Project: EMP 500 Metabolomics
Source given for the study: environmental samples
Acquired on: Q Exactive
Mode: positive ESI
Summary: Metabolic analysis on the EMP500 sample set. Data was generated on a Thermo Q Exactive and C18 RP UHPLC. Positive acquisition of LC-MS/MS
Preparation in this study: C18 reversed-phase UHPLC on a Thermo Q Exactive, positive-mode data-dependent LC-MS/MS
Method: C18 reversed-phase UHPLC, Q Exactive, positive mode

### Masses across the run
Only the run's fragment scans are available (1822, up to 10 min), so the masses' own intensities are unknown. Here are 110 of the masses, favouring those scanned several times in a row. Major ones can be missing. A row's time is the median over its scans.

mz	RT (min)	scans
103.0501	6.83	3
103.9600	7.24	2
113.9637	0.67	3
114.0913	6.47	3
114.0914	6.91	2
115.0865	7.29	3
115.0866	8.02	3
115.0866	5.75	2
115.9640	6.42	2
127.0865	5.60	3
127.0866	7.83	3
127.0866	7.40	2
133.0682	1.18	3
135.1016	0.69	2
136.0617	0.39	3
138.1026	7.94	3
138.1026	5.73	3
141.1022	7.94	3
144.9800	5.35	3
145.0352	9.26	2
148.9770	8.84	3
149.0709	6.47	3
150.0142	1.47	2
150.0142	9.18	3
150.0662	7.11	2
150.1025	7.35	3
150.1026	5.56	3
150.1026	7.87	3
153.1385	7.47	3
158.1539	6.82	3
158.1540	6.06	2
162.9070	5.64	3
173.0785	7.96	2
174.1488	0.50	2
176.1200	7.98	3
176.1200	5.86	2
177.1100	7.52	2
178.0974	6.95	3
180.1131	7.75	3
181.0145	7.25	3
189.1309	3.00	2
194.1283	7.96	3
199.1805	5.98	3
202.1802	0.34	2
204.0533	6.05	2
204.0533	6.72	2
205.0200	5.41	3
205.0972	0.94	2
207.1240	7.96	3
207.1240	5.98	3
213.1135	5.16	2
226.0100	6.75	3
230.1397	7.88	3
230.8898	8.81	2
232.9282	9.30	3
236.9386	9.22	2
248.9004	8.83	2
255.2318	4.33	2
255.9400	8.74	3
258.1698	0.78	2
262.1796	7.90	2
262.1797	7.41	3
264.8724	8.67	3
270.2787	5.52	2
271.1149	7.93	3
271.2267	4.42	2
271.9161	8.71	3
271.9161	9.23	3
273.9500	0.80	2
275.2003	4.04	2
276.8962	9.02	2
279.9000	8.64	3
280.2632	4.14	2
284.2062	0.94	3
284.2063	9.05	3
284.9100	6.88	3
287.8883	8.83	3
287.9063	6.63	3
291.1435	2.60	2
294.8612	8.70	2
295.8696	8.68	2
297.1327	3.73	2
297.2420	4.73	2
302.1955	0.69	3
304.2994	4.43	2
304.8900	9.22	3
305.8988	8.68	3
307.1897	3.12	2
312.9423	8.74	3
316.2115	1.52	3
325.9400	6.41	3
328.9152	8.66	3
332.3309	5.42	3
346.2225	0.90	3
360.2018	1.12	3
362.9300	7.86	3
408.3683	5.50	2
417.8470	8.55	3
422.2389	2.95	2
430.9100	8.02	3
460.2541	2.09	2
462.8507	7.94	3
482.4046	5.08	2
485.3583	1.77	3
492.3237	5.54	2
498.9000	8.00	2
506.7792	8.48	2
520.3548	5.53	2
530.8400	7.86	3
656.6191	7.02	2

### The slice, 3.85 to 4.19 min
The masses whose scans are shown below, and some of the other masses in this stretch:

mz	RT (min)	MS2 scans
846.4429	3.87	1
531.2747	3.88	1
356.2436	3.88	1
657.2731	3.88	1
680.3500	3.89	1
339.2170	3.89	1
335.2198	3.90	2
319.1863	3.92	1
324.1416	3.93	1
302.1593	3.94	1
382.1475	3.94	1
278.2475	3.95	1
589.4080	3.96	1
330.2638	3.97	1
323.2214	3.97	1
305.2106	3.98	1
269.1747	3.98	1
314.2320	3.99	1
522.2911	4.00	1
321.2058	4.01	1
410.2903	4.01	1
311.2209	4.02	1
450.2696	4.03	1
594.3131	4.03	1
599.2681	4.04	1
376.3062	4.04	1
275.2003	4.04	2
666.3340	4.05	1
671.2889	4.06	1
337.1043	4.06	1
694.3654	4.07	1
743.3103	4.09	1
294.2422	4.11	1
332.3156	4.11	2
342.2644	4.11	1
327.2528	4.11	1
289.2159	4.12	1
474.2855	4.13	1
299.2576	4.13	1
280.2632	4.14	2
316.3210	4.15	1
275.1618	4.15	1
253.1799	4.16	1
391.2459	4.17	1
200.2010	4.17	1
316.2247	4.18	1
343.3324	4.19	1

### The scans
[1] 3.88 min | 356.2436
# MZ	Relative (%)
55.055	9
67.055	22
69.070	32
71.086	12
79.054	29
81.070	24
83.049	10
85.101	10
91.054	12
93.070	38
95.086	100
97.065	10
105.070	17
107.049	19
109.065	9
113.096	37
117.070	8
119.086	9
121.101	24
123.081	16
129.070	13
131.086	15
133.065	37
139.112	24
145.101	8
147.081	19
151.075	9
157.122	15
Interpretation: Ion C19H34NO5+, likely [M+NH4]+ of C19H30O5; structure open.
Annotated peaks:
- 55.055: C4H7+
- 67.055: C5H7+
- 69.070: C5H9+
- 71.086: C5H11+
- 79.054: C6H7+
- 81.070: C6H9+
- 83.049: C5H7O+
- 85.101: C6H13+
- 91.054: C7H7+
- 93.070: C7H9+
- 95.086: C7H11+
- 97.065: C6H9O+
- 105.070: C8H9+
- 107.049: C7H7O+
- 109.065: C7H9O+
- 113.096: C7H13O+
- 117.070: C9H9+
- 119.086: C9H11+
- 121.101: C9H13+
- 123.081: C8H11O+
- 129.070: C10H9+
- 131.086: C10H11+
- 133.065: C9H9O+
- 139.112: C9H15O+
- 145.101: C11H13+
- 147.081: C10H11O+
- 151.075: C9H11O2+
- 157.122: C9H17O2+

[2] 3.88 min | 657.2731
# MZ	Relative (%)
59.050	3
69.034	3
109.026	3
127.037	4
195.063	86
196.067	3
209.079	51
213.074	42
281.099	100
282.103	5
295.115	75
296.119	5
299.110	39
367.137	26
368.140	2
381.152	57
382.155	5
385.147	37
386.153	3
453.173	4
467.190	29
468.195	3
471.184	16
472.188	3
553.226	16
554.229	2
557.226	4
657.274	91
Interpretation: Ion C29H46NaO15+, likely [M+Na]+ of C29H46O15; structure open.
Annotated peaks:
- 195.063: C8H12NaO4+
- 209.079: C9H14NaO4+
- 213.074: C8H14NaO5+
- 281.099: C12H18NaO6+
- 295.115: C13H20NaO6+
- 299.110: C12H20NaO7+
- 367.137: C16H24NaO8+
- 381.152: C17H26NaO8+
- 385.147: C16H26NaO9+
- 453.173: C20H30NaO10+
- 557.226: C26H37O13+
- 657.274: C29H46NaO15+ (precursor)
Chance of each structure for C29H46O15 [M+Na]+:
- COC(=O)CC(C)OC(=O)CC(C)OC(=O)CC(C)OC(=O)CC(C)OC(=O)CC(C)OC(=O)CC(C)OC(=O)CC(C)O (in silico), p=0.18
- something else, p=0.82

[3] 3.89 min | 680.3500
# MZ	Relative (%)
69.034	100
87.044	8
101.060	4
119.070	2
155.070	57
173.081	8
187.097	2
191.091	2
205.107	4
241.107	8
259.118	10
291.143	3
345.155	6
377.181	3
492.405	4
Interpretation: Ion C31H54NO15+, likely [M+NH4]+ of C31H50O15; structure open.
Annotated peaks:
- 69.034: C4H5O+
- 87.044: C4H7O2+
- 155.070: C8H11O3+
- 173.081: C8H13O4+
- 241.107: C12H17O5+
- 259.118: C12H19O6+
- 345.155: C16H25O8+
Chance of each structure for C31H50O15 [M+NH4]+:
- CCOC(=O)CC(C)OC(=O)CC(C)OC(=O)CC(C)OC(=O)CC(C)OC(=O)CC(C)OC(=O)CC(C)OC(=O)CC(C)OC (in silico), p=0.13
- CC(O)CC(=O)OC(C)CC(=O)OC(C)CC(=O)OC(C)CC(=O)OC(C)CC(=O)OC(C)CC(=O)OC(C)CC(=O)OC(C)C (in silico), p=0.10
- something else, p=0.77

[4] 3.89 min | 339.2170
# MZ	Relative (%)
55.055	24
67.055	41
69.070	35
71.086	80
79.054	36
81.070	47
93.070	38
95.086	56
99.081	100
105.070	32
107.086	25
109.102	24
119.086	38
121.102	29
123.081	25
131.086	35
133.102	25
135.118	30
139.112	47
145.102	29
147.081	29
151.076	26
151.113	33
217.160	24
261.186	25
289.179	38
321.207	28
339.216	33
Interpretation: Appears at about the same time as scan 1, and the two masses fit one molecule, C19H30O5, as [M+NH4]+ there and [M+H]+ here. So this ion is probably C19H31O5+.
Annotated peaks:
- 55.055: C4H7+
- 67.055: C5H7+
- 69.070: C5H9+
- 71.086: C5H11+
- 79.054: C6H7+
- 81.070: C6H9+
- 93.070: C7H9+
- 95.086: C7H11+
- 99.081: C6H11O+
- 105.070: C8H9+
- 107.086: C8H11+
- 109.102: C8H13+
- 119.086: C9H11+
- 121.102: C9H13+
- 123.081: C8H11O+
- 131.086: C10H11+
- 133.102: C10H13+
- 135.118: C10H15+
- 139.112: C9H15O+
- 145.102: C11H13+
- 147.081: C10H11O+
- 151.076: C9H11O2+
- 151.113: C10H15O+
- 261.186: C17H25O2+ (C2H6O3 lost)
- 289.179: C18H25O3+
- 321.207: C19H29O4+ (H2O lost)
- 339.216: C19H31O5+ (precursor)

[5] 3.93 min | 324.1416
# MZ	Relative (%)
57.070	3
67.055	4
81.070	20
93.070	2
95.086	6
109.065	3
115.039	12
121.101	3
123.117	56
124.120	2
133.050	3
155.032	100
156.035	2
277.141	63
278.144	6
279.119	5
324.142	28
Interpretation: Ion C14H23NNaO6+, likely [M+Na]+ of C14H23NO6; structure open. Class: Fatty Acyls.
Annotated peaks:
- 67.055: C5H7+
- 81.070: C6H9+
- 95.086: C7H11+
- 115.039: C5H7O3+
- 123.117: C9H15+
- 155.032: C5H8NaO4+
- 279.119: C13H20NaO5+ (CH3NO lost)
- 324.142: C14H23NNaO6+ (precursor)

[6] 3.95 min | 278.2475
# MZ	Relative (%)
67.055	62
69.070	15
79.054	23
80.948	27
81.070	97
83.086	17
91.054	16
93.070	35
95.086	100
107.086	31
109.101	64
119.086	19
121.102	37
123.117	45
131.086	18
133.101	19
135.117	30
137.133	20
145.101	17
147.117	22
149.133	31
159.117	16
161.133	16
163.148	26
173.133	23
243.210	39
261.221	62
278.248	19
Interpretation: Ion formula C18H32NO+; adduct and structure open.
Annotated peaks:
- 67.055: C5H7+
- 69.070: C5H9+
- 79.054: C6H7+
- 81.070: C6H9+
- 83.086: C6H11+
- 91.054: C7H7+
- 93.070: C7H9+
- 95.086: C7H11+
- 107.086: C8H11+
- 109.101: C8H13+
- 119.086: C9H11+
- 121.102: C9H13+
- 123.117: C9H15+
- 131.086: C10H11+
- 133.101: C10H13+
- 135.117: C10H15+
- 137.133: C10H17+
- 145.101: C11H13+
- 147.117: C11H15+
- 149.133: C11H17+
- 161.133: C12H17+
- 163.148: C12H19+
- 243.210: C18H27+ (H2O + NH3 lost)
- 261.221: C18H29O+ (NH3 lost)
- 278.248: C18H32NO+ (precursor)

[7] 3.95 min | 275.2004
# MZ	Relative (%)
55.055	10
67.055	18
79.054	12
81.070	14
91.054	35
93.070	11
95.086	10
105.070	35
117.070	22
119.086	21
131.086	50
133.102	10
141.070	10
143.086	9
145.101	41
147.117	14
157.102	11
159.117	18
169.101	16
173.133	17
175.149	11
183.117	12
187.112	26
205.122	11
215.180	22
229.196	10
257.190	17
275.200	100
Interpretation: Ion formula C18H27O2+; adduct and structure open.
Annotated peaks:
- 55.055: C4H7+
- 67.055: C5H7+
- 79.054: C6H7+
- 81.070: C6H9+
- 91.054: C7H7+
- 93.070: C7H9+
- 95.086: C7H11+
- 105.070: C8H9+
- 117.070: C9H9+
- 119.086: C9H11+
- 131.086: C10H11+
- 133.102: C10H13+
- 141.070: C11H9+
- 143.086: C11H11+
- 145.101: C11H13+
- 147.117: C11H15+
- 157.102: C12H13+
- 159.117: C12H15+
- 173.133: C13H17+
- 175.149: C13H19+
- 187.112: C13H15O+ (C5H12O lost)
- 205.122: C13H17O2+ (C5H10 lost)
- 215.180: C16H23+ (C2H4O2 lost)
- 229.196: C17H25+ (CH2O2 lost)
- 257.190: C18H25O+ (H2O lost)
- 275.200: C18H27O2+ (precursor)

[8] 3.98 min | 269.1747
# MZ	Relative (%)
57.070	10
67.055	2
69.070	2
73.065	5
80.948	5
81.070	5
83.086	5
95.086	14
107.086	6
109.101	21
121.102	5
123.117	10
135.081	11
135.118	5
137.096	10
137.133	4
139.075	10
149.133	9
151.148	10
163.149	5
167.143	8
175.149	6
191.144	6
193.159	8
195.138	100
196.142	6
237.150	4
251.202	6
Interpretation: Ion C15H25O4+, likely [M+H]+ of C15H24O4; structure open.
Annotated peaks:
- 57.070: C4H9+
- 73.065: C4H9O+
- 81.070: C6H9+
- 83.086: C6H11+
- 95.086: C7H11+
- 107.086: C8H11+
- 109.101: C8H13+
- 121.102: C9H13+
- 123.117: C9H15+
- 135.081: C9H11O+
- 135.118: C10H15+
- 137.096: C9H13O+
- 137.133: C10H17+
- 139.075: C8H11O2+
- 149.133: C11H17+
- 151.148: C11H19+
- 163.149: C12H19+
- 167.143: C11H19O+
- 175.149: C13H19+ (C2H6O4 lost)
- 191.144: C13H19O+ (C2H6O3 lost)
- 193.159: C13H21O+ (C2H4O3 lost)
- 195.138: C12H19O2+ (C3H6O2 lost)
- 237.150: C14H21O3+ (CH4O lost)

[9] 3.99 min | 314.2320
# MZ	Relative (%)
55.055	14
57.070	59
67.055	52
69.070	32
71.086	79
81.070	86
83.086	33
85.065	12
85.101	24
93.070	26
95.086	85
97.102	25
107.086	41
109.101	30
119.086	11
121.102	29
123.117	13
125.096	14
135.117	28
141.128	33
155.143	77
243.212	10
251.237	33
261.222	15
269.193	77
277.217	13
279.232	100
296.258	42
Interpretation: Best ion formula, uncertain: C17H32NO4+.
Annotated peaks:
- 55.055: C4H7+
- 57.070: C4H9+
- 67.055: C5H7+
- 69.070: C5H9+
- 71.086: C5H11+
- 81.070: C6H9+
- 83.086: C6H11+
- 85.065: C5H9O+
- 85.101: C6H13+
- 93.070: C7H9+
- 95.086: C7H11+
- 97.102: C7H13+
- 107.086: C8H11+
- 109.101: C8H13+
- 119.086: C9H11+
- 121.102: C9H13+
- 123.117: C9H15+
- 125.096: C8H13O+
- 135.117: C10H15+
- 141.128: C9H17O+
- 155.143: C10H19O+

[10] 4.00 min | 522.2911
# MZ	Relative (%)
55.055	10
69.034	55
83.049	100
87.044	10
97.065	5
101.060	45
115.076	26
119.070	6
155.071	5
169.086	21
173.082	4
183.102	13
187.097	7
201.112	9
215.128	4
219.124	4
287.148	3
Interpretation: Ion C24H44NO11+, likely [M+NH4]+ of C24H40O11; structure open. Class: Carboxylic acids and derivatives.
Annotated peaks:
- 55.055: C4H7+
- 69.034: C4H5O+
- 83.049: C5H7O+
- 87.044: C4H7O2+
- 97.065: C6H9O+
- 101.060: C5H9O2+
- 115.076: C6H11O2+
- 119.070: C5H11O3+
- 155.071: C8H11O3+
- 169.086: C9H13O3+
- 173.082: C8H13O4+
- 183.102: C10H15O3+
- 187.097: C9H15O4+
- 201.112: C10H17O4+
- 215.128: C11H19O4+

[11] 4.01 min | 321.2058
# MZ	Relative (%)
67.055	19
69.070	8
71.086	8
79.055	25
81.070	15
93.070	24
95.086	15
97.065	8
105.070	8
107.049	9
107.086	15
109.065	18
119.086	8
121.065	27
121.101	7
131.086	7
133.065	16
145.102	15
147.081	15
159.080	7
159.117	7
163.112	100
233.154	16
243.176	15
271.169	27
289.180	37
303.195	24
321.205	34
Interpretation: Ion formula C19H29O4+; adduct and structure open.
Annotated peaks:
- 67.055: C5H7+
- 69.070: C5H9+
- 71.086: C5H11+
- 79.055: C6H7+
- 81.070: C6H9+
- 93.070: C7H9+
- 95.086: C7H11+
- 97.065: C6H9O+
- 105.070: C8H9+
- 107.049: C7H7O+
- 107.086: C8H11+
- 109.065: C7H9O+
- 119.086: C9H11+
- 121.065: C8H9O+
- 121.101: C9H13+
- 131.086: C10H11+
- 133.065: C9H9O+
- 145.102: C11H13+
- 147.081: C10H11O+
- 159.080: C11H11O+
- 159.117: C12H15+
- 163.112: C11H15O+
- 233.154: C15H21O2+ (C4H8O2 lost)
- 243.176: C17H23O+ (C2H6O3 lost)
- 271.169: C18H23O2+
- 289.180: C18H25O3+ (CH4O lost)
- 303.195: C19H27O3+ (H2O lost)
- 321.205: C19H29O4+ (precursor)

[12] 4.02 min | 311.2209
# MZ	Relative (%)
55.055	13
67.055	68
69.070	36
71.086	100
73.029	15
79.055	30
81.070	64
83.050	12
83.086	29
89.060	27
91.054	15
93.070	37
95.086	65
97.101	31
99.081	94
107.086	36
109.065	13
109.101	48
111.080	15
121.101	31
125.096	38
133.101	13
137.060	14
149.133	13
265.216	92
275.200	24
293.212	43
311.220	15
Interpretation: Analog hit: FA 18:2;O | [M+H]+ | delta +13.9793 | +O -H2. Formula C18H30O4, [M+H]+. Treat the relationship as a lead only.
Annotated peaks:
- 55.055: C4H7+
- 67.055: C5H7+
- 69.070: C5H9+
- 71.086: C5H11+
- 79.055: C6H7+
- 81.070: C6H9+
- 83.050: C5H7O+
- 83.086: C6H11+
- 91.054: C7H7+
- 93.070: C7H9+
- 95.086: C7H11+
- 97.101: C7H13+
- 99.081: C6H11O+
- 107.086: C8H11+
- 109.065: C7H9O+
- 109.101: C8H13+
- 111.080: C7H11O+
- 121.101: C9H13+
- 125.096: C8H13O+
- 133.101: C10H13+
- 149.133: C11H17+
- 275.200: C18H27O2+ (2 H2O lost)
- 293.212: C18H29O3+ (H2O lost)
- 311.220: C18H31O4+ (precursor)

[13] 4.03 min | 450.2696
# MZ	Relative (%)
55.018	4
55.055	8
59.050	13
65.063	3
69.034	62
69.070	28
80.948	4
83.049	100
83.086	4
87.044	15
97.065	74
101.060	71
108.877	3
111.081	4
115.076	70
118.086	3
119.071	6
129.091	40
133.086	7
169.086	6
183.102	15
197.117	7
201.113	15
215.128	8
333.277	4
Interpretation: Ion C21H40NO9+, likely [M+NH4]+ of C21H36O9; structure open.
Annotated peaks:
- 55.018: C3H3O+
- 55.055: C4H7+
- 59.050: C3H7O+
- 69.034: C4H5O+
- 69.070: C5H9+
- 83.049: C5H7O+
- 87.044: C4H7O2+
- 97.065: C6H9O+
- 101.060: C5H9O2+
- 111.081: C7H11O+
- 115.076: C6H11O2+
- 119.071: C5H11O3+
- 129.091: C7H13O2+
- 133.086: C6H13O3+
- 169.086: C9H13O3+
- 183.102: C10H15O3+
- 197.117: C11H17O3+
- 201.113: C10H17O4+
- 215.128: C11H19O4+

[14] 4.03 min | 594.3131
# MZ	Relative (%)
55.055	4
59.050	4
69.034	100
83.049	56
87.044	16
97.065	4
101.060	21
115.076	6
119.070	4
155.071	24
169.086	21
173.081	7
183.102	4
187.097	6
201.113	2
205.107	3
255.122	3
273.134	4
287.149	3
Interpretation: Ion C27H48NO13+, likely [M+NH4]+ of C27H44O13; structure open. Class: Carboxylic acids and derivatives.
Annotated peaks:
- 55.055: C4H7+
- 69.034: C4H5O+
- 83.049: C5H7O+
- 87.044: C4H7O2+
- 101.060: C5H9O2+
- 115.076: C6H11O2+
- 155.071: C8H11O3+
- 169.086: C9H13O3+
- 173.081: C8H13O4+
- 187.097: C9H15O4+

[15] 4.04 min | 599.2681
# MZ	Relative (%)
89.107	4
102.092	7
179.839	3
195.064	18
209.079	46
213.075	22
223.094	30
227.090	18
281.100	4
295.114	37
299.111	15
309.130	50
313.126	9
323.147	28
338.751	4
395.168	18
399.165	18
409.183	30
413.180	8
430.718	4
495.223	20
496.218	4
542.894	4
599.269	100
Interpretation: Appears at about the same time as scan 14, and together they fit one molecule, C27H44O13, as [M+NH4]+ there and [M+Na]+ here. So this ion is probably C27H44NaO13+.
Annotated peaks:
- 195.064: C8H12NaO4+
- 209.079: C9H14NaO4+
- 213.075: C10H13O5+
- 223.094: C10H16NaO4+
- 227.090: C11H15O5+
- 281.100: C12H18NaO6+
- 299.111: C12H20NaO7+
- 309.130: C14H22NaO6+
- 313.126: C13H22NaO7+
- 323.147: C15H24NaO6+
- 399.165: C19H27O9+
- 409.183: C19H30NaO8+
- 599.269: C27H44NaO13+ (precursor)

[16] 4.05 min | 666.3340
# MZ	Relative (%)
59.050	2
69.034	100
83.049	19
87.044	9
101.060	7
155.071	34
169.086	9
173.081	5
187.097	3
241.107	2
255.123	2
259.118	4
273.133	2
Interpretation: Ion C30H52NO15+, likely [M+NH4]+ of C30H48O15; structure open.
Annotated peaks:
- 69.034: C4H5O+
- 83.049: C5H7O+
- 87.044: C4H7O2+
- 101.060: C5H9O2+
- 155.071: C8H11O3+
- 169.086: C9H13O3+
- 173.081: C8H13O4+

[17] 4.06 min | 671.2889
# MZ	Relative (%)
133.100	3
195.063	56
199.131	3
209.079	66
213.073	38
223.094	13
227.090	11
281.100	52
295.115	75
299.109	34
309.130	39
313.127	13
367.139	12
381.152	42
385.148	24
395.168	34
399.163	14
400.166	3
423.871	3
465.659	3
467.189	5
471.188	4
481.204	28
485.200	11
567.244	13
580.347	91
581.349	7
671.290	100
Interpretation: Appears at about the same time as scan 16, and together they fit one molecule, C30H48O15, as [M+NH4]+ there and [M+Na]+ here. So this ion is probably C30H48NaO15+.
Annotated peaks:
- 195.063: C8H12NaO4+
- 209.079: C9H14NaO4+
- 213.073: C8H14NaO5+
- 223.094: C10H16NaO4+
- 227.090: C9H16NaO5+
- 281.100: C12H18NaO6+
- 295.115: C13H20NaO6+
- 299.109: C12H20NaO7+
- 309.130: C14H22NaO6+
- 367.139: C18H23O8+
- 381.152: C17H26NaO8+
- 385.148: C16H26NaO9+
- 395.168: C18H28NaO8+
- 467.189: C21H32NaO10+
- 471.188: C22H31O11+
- 481.204: C22H34NaO10+
- 671.290: C30H48NaO15+ (precursor)

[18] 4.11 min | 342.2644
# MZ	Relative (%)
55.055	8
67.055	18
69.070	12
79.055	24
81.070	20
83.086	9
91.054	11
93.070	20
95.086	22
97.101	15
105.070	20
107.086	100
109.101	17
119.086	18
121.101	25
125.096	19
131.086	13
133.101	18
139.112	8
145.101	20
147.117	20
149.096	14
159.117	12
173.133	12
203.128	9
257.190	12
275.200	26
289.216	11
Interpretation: Ion C19H36NO4+, likely [M+NH4]+ of C19H32O4; structure open.
Annotated peaks:
- 55.055: C4H7+
- 67.055: C5H7+
- 69.070: C5H9+
- 79.055: C6H7+
- 81.070: C6H9+
- 83.086: C6H11+
- 91.054: C7H7+
- 93.070: C7H9+
- 95.086: C7H11+
- 97.101: C7H13+
- 105.070: C8H9+
- 107.086: C8H11+
- 109.101: C8H13+
- 119.086: C9H11+
- 121.101: C9H13+
- 125.096: C8H13O+
- 131.086: C10H11+
- 133.101: C10H13+
- 139.112: C9H15O+
- 145.101: C11H13+
- 147.117: C11H15+
- 149.096: C10H13O+
- 159.117: C12H15+
- 173.133: C13H17+
- 203.128: C10H19O4+
- 257.190: C18H25O+
- 275.200: C18H27O2+
- 289.216: C19H29O2+ (2 H2O + NH3 lost)

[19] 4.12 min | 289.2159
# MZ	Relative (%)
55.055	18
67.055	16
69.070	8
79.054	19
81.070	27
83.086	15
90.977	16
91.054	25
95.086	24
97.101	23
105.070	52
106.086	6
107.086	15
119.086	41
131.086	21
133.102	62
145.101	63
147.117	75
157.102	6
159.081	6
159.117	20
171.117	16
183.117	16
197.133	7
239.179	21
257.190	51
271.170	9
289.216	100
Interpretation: Comes out with scan 18, and together they fit one molecule, C19H32O4, as [M+NH4]+ there and [M+H-2H2O]+ here. That would make the ion C19H29O2+.
Annotated peaks:
- 55.055: C4H7+
- 67.055: C5H7+
- 69.070: C5H9+
- 79.054: C6H7+
- 81.070: C6H9+
- 83.086: C6H11+
- 91.054: C7H7+
- 95.086: C7H11+
- 97.101: C7H13+
- 105.070: C8H9+
- 107.086: C8H11+
- 119.086: C9H11+
- 131.086: C10H11+
- 133.102: C10H13+
- 145.101: C11H13+
- 147.117: C11H15+
- 157.102: C12H13+
- 159.081: C11H11O+
- 159.117: C12H15+
- 171.117: C13H15+
- 239.179: C18H23+
- 257.190: C18H25O+ (CH4O lost)
- 289.216: C19H29O2+ (precursor)

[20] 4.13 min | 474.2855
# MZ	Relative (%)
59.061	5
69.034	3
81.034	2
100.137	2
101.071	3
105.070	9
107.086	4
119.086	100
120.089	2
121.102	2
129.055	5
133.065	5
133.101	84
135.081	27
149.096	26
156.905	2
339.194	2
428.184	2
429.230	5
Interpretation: Best ion formula, uncertain: C27H40NO6+.
Annotated peaks:
- 105.070: C8H9+
- 119.086: C9H11+
- 129.055: C6H9O3+
- 133.065: C9H9O+
- 133.101: C10H13+
- 135.081: C9H11O+
- 149.096: C10H13O+

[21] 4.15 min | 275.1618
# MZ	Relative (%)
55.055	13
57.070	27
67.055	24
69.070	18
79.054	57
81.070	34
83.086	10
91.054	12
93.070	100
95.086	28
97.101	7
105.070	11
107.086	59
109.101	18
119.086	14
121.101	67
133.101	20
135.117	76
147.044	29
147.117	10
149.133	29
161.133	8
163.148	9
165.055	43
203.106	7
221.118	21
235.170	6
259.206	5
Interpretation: Ion formula C15H24NaO3+; adduct and structure open. This ion alone may not settle the call.
Annotated peaks:
- 55.055: C4H7+
- 57.070: C4H9+
- 67.055: C5H7+
- 69.070: C5H9+
- 79.054: C6H7+
- 81.070: C6H9+
- 83.086: C6H11+
- 91.054: C7H7+
- 93.070: C7H9+
- 95.086: C7H11+
- 97.101: C7H13+
- 105.070: C8H9+
- 107.086: C8H11+
- 109.101: C8H13+
- 119.086: C9H11+
- 121.101: C9H13+
- 133.101: C10H13+
- 135.117: C10H15+
- 147.117: C11H15+
- 149.133: C11H17+
- 161.133: C12H17+
- 163.148: C12H19+
- 235.170: C15H23O2+ (HNaO lost)

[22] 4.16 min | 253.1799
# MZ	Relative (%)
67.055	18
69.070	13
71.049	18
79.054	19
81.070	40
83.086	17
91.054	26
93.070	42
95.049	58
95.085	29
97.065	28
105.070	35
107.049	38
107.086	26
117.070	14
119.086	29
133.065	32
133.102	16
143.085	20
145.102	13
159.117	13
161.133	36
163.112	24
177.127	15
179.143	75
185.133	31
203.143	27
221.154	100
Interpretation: Ion C15H25O3+, likely [M+H]+ of C15H24O3; structure open.
Annotated peaks:
- 67.055: C5H7+
- 69.070: C5H9+
- 71.049: C4H7O+
- 79.054: C6H7+
- 81.070: C6H9+
- 83.086: C6H11+
- 91.054: C7H7+
- 93.070: C7H9+
- 95.049: C6H7O+
- 95.085: C7H11+
- 97.065: C6H9O+
- 105.070: C8H9+
- 107.049: C7H7O+
- 107.086: C8H11+
- 117.070: C9H9+
- 119.086: C9H11+
- 133.065: C9H9O+
- 133.102: C10H13+
- 159.117: C12H15+
- 161.133: C12H17+ (C3H8O3 lost)
- 163.112: C11H15O+ (C4H10O2 lost)
- 177.127: C12H17O+ (C3H8O2 lost)
- 179.143: C12H19O+ (C3H6O2 lost)
- 185.133: C14H17+
- 203.143: C14H19O+
- 221.154: C14H21O2+ (CH4O lost)

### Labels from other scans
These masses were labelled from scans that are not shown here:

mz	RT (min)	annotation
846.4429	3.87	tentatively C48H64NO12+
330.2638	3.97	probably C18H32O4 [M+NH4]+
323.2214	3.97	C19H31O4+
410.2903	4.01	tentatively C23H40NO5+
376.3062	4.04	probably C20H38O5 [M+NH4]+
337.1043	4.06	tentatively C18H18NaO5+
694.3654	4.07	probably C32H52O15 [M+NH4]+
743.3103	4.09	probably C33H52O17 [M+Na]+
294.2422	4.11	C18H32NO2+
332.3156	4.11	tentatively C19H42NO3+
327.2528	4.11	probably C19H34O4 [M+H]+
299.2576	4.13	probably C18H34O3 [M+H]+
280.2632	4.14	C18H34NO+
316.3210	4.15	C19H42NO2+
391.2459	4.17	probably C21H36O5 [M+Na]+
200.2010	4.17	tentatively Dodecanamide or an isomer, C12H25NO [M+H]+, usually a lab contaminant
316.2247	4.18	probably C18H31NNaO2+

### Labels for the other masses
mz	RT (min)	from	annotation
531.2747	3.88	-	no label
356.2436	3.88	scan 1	probably C19H30O5 [M+NH4]+
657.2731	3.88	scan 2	probably C29H46O15 [M+Na]+
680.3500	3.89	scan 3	probably C31H50O15 [M+NH4]+
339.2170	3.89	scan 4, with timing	probably [M+H]+ of the molecule that gives 356.2436 (C19H30O5)
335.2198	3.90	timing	probably [M+Na]+ of the molecule that gives 330.2638 (C18H32O4)
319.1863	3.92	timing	probably [M+NH4]+ of the molecule that gives 324.1416 (C14H23NO6)
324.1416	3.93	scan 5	probably C14H23NO6 [M+Na]+
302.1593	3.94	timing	probably [M+H]+ of the molecule that gives 324.1416 (C14H23NO6)
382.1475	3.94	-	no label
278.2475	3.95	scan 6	C18H32NO+
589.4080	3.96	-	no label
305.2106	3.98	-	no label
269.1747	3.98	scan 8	probably C15H24O4 [M+H]+
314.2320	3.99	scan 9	tentatively C17H32NO4+
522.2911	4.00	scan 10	probably C24H40O11 [M+NH4]+
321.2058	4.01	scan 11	C19H29O4+
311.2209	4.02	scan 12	probably C18H30O4 [M+H]+
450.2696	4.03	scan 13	probably C21H36O9 [M+NH4]+
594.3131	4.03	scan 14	probably C27H44O13 [M+NH4]+
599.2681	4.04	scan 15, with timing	probably [M+Na]+ of the molecule that gives 594.3131 (C27H44O13)
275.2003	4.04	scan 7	C18H27O2+
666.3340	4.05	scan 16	probably C30H48O15 [M+NH4]+
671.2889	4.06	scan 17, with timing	probably [M+Na]+ of the molecule that gives 666.3340 (C30H48O15)
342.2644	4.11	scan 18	probably C19H32O4 [M+NH4]+
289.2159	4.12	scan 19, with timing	probably [M+H-2H2O]+ of the molecule that gives 342.2644 (C19H32O4)
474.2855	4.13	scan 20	tentatively C27H40NO6+
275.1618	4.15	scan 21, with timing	probably [M+Na]+ of the molecule that gives 253.1799 (C15H24O3)
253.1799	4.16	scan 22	probably C15H24O3 [M+H]+
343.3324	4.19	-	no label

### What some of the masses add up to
- At 3.88 min, 2 masses probably come from one molecule, C19H30O5: 356.2436 [M+NH4]+ and 339.2170 [M+H]+.
- At 3.93 min, 3 masses probably come from one molecule, C14H23NO6: 324.1416 [M+Na]+, 302.1593 [M+H]+ and 319.1863 [M+NH4]+.
- At 3.97 min, 2 masses probably come from one molecule, C18H32O4: 330.2638 [M+NH4]+ and 335.2198 [M+Na]+.
- At 4.03 min, 2 masses probably come from one molecule, C27H44O13: 594.3131 [M+NH4]+ and 599.2681 [M+Na]+.
- At 4.05 min, 2 masses probably come from one molecule, C30H48O15: 666.3340 [M+NH4]+ and 671.2889 [M+Na]+.
- At 4.11 min, 2 masses probably come from one molecule, C19H32O4: 342.2644 [M+NH4]+ and 289.2159 [M+H-2H2O]+.
- At 4.16 min, 2 masses probably come from one molecule, C15H24O3: 253.1799 [M+H]+ and 275.1618 [M+Na]+.